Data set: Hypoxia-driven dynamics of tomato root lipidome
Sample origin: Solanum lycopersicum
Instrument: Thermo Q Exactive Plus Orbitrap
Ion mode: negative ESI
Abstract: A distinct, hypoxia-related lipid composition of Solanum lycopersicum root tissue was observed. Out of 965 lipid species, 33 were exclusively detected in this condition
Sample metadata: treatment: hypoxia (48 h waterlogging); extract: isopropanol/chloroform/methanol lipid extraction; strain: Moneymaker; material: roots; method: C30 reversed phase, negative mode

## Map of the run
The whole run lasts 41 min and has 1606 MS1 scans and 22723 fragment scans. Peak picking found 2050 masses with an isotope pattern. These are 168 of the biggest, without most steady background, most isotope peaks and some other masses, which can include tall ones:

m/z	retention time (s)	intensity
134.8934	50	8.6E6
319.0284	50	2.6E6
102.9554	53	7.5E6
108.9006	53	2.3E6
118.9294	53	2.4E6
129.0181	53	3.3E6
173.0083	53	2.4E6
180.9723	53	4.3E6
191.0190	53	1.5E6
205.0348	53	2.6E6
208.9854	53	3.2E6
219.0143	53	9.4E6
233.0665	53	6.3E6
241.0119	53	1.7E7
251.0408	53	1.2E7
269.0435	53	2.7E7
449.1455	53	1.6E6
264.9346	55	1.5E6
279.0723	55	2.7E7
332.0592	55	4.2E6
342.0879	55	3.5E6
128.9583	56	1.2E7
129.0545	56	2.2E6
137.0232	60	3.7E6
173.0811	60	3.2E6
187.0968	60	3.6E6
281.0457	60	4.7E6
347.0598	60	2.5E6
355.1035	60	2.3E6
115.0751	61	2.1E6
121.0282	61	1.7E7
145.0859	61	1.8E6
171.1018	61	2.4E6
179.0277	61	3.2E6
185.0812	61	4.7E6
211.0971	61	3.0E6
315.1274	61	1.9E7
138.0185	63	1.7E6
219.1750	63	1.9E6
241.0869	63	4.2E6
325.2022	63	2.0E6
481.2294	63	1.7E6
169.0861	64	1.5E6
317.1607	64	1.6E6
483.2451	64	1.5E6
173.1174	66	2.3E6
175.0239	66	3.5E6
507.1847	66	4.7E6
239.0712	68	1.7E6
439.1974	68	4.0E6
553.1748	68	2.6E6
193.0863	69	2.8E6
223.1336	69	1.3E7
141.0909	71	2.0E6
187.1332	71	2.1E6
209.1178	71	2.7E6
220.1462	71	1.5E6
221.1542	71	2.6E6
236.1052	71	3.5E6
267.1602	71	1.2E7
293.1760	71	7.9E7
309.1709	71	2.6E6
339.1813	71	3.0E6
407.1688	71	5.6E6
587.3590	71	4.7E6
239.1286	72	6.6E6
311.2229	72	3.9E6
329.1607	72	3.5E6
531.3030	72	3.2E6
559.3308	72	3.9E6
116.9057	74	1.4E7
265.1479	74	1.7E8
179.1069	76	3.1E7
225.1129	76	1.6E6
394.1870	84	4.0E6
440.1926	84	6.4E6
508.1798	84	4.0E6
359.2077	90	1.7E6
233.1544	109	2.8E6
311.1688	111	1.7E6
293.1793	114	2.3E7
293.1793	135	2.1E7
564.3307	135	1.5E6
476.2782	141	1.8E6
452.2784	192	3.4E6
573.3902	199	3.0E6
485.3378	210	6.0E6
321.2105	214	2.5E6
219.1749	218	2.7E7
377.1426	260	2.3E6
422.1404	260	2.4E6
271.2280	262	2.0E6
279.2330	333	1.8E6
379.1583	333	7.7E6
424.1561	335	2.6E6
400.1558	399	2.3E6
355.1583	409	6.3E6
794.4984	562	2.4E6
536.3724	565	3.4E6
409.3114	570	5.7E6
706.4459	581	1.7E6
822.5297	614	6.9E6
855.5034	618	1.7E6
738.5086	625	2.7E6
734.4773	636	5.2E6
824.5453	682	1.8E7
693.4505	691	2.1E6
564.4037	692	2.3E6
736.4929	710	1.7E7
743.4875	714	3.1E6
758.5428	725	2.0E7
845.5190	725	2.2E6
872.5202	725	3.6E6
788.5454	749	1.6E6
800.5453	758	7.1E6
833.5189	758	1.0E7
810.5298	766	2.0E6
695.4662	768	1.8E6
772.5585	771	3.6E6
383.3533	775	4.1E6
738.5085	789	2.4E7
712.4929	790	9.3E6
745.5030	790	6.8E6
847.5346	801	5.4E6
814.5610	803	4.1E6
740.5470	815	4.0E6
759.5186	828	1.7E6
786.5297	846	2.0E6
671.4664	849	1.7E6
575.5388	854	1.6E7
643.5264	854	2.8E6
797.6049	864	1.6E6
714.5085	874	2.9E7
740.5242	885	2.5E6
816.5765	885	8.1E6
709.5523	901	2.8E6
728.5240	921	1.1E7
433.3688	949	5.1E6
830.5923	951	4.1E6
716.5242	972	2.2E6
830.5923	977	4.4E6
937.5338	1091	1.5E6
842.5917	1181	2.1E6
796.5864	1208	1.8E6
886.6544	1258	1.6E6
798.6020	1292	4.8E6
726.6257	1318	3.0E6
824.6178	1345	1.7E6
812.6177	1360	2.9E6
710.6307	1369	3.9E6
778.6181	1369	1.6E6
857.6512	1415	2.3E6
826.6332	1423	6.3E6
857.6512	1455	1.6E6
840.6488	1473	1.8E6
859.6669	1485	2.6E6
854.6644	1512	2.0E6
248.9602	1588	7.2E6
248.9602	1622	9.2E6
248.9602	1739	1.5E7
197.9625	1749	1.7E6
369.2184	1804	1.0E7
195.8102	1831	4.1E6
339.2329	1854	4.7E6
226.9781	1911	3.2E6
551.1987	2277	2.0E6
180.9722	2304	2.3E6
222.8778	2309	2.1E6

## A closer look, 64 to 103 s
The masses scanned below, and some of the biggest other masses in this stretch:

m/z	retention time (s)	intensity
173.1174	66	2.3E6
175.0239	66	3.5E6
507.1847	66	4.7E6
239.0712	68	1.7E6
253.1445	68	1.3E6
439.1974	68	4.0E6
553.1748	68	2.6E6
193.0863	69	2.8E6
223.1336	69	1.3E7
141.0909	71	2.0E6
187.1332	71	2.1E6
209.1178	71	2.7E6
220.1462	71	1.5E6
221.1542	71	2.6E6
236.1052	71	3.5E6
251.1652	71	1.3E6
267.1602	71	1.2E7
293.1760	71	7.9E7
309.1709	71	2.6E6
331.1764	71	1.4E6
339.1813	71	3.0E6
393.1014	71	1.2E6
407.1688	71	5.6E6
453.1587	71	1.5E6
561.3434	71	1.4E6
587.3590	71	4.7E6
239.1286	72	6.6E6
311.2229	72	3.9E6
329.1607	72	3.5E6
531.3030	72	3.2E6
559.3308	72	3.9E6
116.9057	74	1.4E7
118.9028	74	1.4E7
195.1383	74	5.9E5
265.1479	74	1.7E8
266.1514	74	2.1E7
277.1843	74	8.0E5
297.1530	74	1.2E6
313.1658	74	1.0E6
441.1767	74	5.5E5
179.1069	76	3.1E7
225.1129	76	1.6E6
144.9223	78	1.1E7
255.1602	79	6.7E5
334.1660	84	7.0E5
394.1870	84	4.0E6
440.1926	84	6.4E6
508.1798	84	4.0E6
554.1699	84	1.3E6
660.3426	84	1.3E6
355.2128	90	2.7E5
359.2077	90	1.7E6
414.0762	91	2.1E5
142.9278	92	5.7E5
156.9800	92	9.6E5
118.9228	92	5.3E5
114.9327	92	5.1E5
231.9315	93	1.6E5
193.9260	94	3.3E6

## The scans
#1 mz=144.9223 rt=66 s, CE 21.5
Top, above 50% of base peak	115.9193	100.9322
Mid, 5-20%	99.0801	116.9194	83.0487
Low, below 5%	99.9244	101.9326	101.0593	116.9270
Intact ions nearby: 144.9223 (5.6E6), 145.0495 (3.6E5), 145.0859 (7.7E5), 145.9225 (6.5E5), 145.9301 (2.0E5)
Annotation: Reads as inorganic or metal-containing ion.

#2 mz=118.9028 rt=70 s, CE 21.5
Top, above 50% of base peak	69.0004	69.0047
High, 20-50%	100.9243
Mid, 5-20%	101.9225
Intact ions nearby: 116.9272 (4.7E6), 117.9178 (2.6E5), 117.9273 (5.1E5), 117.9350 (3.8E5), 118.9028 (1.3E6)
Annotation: Reads as inorganic or metal-containing ion. A better scan would help confirm this.

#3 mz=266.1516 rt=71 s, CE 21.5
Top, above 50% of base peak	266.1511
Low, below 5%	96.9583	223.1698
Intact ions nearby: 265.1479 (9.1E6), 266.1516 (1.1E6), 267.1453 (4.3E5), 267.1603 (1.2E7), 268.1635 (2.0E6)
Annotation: Ion formula C12H25O4S-; adduct and structure open. What was isolated is the M+1 isotope of that ion.

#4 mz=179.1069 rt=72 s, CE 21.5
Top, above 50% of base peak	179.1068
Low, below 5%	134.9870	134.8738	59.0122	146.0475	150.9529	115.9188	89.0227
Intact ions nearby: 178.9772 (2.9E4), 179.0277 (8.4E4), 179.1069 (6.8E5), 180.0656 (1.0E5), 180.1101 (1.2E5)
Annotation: Reads as inorganic or metal-containing ion. A better scan would help confirm this.

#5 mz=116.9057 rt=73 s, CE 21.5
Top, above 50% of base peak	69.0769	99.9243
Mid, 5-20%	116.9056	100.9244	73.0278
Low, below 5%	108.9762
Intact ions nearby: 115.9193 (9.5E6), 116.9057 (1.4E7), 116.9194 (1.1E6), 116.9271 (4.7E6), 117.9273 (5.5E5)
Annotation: Reads as inorganic or metal-containing ion. A better scan would help confirm this.

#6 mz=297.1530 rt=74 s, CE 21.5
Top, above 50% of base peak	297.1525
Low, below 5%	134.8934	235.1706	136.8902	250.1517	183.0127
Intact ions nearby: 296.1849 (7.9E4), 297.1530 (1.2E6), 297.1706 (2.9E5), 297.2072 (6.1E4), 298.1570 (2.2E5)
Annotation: Best ion formula, uncertain: C16H25O3S-.

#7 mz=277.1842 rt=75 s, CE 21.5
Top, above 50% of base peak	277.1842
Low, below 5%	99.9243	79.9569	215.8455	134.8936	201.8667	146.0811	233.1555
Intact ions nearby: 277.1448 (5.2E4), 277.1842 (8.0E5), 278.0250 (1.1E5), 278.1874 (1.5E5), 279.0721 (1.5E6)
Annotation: Best ion formula, uncertain: C14H29O3S-. A better scan would help confirm this.

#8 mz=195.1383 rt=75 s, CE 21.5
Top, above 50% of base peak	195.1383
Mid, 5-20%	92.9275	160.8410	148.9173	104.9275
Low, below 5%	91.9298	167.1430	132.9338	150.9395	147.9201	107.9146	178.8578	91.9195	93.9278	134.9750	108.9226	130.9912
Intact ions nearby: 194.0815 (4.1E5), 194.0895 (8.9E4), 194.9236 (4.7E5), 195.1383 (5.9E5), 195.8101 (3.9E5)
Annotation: Reads as inorganic or metal-containing ion. The spectrum may be mixed.

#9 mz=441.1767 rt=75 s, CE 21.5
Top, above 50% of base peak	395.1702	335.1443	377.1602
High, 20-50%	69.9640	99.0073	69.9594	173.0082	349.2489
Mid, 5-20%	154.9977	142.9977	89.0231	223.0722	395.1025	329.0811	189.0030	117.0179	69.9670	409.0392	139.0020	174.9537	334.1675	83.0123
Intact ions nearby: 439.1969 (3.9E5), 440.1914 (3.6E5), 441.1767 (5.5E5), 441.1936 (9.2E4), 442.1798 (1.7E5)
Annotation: Best ion formula, uncertain: C21H29O10-.

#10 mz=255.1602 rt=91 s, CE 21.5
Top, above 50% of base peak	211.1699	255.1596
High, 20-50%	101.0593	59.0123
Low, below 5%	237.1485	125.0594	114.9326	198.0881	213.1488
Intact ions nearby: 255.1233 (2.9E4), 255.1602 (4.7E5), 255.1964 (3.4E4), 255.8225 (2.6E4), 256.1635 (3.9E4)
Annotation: Likely formula C14H24O4 ([M-H]-, ion C14H23O4-).
Fragment ions:
- 211.1699 C13H23O2-
- 255.1596 C14H23O4- (precursor)

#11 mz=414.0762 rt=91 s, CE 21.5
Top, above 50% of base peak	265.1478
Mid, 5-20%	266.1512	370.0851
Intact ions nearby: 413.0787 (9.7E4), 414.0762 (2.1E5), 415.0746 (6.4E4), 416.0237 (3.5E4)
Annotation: Tentative formulas, best first: C22H21ClNOS2-, score 0.13.

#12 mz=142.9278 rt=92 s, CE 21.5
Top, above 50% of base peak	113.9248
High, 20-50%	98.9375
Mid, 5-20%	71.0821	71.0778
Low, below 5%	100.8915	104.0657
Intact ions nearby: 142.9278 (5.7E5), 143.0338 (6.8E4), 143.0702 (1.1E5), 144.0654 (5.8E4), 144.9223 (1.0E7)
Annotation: Reads as inorganic or metal-containing ion.

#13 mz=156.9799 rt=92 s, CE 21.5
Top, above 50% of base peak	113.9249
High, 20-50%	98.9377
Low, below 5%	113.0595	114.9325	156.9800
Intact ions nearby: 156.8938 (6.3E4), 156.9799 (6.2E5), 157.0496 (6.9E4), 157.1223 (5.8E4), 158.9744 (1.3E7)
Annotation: Reads as inorganic or metal-containing ion.

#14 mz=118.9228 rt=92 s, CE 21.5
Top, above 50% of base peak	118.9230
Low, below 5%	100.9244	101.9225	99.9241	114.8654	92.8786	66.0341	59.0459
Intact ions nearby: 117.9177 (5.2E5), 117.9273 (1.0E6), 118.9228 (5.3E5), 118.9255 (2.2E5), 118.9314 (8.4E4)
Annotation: Reads as inorganic or metal-containing ion.

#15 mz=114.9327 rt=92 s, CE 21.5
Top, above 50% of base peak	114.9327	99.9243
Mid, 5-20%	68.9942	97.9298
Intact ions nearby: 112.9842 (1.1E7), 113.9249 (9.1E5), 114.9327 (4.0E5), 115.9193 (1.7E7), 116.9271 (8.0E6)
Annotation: Reads as inorganic or metal-containing ion. A better scan would help confirm this.

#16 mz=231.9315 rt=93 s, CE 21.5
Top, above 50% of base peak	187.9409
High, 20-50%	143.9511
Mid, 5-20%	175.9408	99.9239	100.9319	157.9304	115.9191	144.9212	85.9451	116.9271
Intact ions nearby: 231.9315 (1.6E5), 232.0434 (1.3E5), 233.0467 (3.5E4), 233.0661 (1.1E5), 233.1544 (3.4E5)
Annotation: Reads as inorganic or metal-containing ion.

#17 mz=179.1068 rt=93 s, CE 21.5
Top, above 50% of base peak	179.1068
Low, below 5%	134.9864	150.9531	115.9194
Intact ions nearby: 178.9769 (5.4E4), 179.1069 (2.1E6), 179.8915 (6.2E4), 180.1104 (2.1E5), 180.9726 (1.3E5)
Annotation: Reads as inorganic or metal-containing ion.

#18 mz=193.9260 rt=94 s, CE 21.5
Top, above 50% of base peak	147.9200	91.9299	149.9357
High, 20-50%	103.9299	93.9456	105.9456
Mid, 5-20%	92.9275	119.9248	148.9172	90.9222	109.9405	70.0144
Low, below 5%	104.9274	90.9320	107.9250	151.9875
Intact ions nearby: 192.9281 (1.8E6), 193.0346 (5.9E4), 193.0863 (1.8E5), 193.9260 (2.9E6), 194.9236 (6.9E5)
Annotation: Reads as inorganic or metal-containing ion.

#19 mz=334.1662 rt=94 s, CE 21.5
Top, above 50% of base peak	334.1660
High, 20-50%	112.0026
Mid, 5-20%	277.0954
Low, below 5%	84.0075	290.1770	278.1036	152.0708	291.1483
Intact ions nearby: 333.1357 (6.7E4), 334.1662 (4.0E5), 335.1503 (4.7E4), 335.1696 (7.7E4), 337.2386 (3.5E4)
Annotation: Best ion formula, uncertain: C18H24NO5-.

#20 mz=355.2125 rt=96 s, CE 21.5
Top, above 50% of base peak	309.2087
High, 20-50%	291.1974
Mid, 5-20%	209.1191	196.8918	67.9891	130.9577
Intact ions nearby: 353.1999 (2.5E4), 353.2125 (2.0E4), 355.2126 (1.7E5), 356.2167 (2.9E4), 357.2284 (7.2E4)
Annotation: Ion formula C19H31O6-; adduct and structure open. A better scan would help confirm this.

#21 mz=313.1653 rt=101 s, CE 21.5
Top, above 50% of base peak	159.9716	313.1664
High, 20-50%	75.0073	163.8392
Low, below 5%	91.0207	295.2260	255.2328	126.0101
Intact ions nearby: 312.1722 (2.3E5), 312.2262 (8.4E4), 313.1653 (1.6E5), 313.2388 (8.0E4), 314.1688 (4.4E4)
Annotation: Best ion formula, uncertain: C16H25O6-. A better scan would help confirm this.

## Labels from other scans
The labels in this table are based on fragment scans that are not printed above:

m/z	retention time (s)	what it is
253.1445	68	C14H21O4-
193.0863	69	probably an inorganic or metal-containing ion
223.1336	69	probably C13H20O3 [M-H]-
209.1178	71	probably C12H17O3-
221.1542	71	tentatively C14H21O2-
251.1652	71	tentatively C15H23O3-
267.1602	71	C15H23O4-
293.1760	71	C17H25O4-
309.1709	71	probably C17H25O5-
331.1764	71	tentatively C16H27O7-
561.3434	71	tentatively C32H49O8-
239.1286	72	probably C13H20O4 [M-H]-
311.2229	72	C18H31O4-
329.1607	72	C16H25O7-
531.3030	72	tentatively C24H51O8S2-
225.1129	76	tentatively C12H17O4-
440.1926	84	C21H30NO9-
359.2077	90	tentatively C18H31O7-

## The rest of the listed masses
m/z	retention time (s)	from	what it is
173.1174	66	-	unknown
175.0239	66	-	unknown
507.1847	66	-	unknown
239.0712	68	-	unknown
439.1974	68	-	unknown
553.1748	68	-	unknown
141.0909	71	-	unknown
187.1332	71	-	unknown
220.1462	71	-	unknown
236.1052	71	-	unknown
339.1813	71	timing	probably [M+HCOO]- of the molecule that gives 293.1760 (C17H26O4)
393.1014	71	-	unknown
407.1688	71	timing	probably [M+CF3COO]- of the molecule that gives 293.1760 (C17H26O4)
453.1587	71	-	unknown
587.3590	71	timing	probably [2M-H]- of the molecule that gives 293.1760 (C17H26O4)
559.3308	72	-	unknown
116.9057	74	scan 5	probably an inorganic or metal-containing ion
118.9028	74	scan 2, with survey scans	probably an isotope peak of 116.9057
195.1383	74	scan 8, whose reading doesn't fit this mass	unknown
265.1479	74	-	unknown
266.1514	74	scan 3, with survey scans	probably an isotope peak of 265.1479
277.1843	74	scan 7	tentatively C14H29O3S-
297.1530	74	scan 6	tentatively C16H25O3S-
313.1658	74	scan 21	tentatively C16H25O6-
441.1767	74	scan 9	tentatively C21H29O10-
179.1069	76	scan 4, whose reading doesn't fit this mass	unknown
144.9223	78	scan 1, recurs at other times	probably an inorganic or metal-containing ion (perhaps background, or a peak's tail)
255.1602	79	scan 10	probably C14H24O4 [M-H]-
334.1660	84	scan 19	tentatively C18H24NO5-
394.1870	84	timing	probably [M-H]- of the molecule that gives 440.1926 (C20H29NO7)
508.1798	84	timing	probably [M+HCOO+HCOONa]- of the molecule that gives 440.1926 (C20H29NO7)
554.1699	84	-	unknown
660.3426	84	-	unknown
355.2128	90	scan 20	probably C19H31O6-
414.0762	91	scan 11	unknown
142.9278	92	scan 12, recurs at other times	probably an inorganic or metal-containing ion (perhaps background, or a peak's tail)
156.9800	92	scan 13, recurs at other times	probably an inorganic or metal-containing ion (perhaps background, or a peak's tail)
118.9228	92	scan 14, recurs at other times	probably an inorganic or metal-containing ion (perhaps background, or a peak's tail)
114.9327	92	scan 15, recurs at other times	probably an inorganic or metal-containing ion (perhaps background, or a peak's tail)
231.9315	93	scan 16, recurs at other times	probably an inorganic or metal-containing ion (perhaps background, or a peak's tail)
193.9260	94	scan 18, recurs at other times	probably an inorganic or metal-containing ion (perhaps background, or a peak's tail)

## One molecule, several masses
- At 71 s, 4 masses probably come from one molecule, C17H26O4: 293.1760 [M-H]-, 339.1813 [M+HCOO]-, 407.1688 [M+CF3COO]- and 587.3590 [2M-H]-.
- At 84 s, 3 masses probably come from one molecule, C20H29NO7: 440.1926 [M+HCOO]-, 394.1870 [M-H]- and 508.1798 [M+HCOO+HCOONa]-.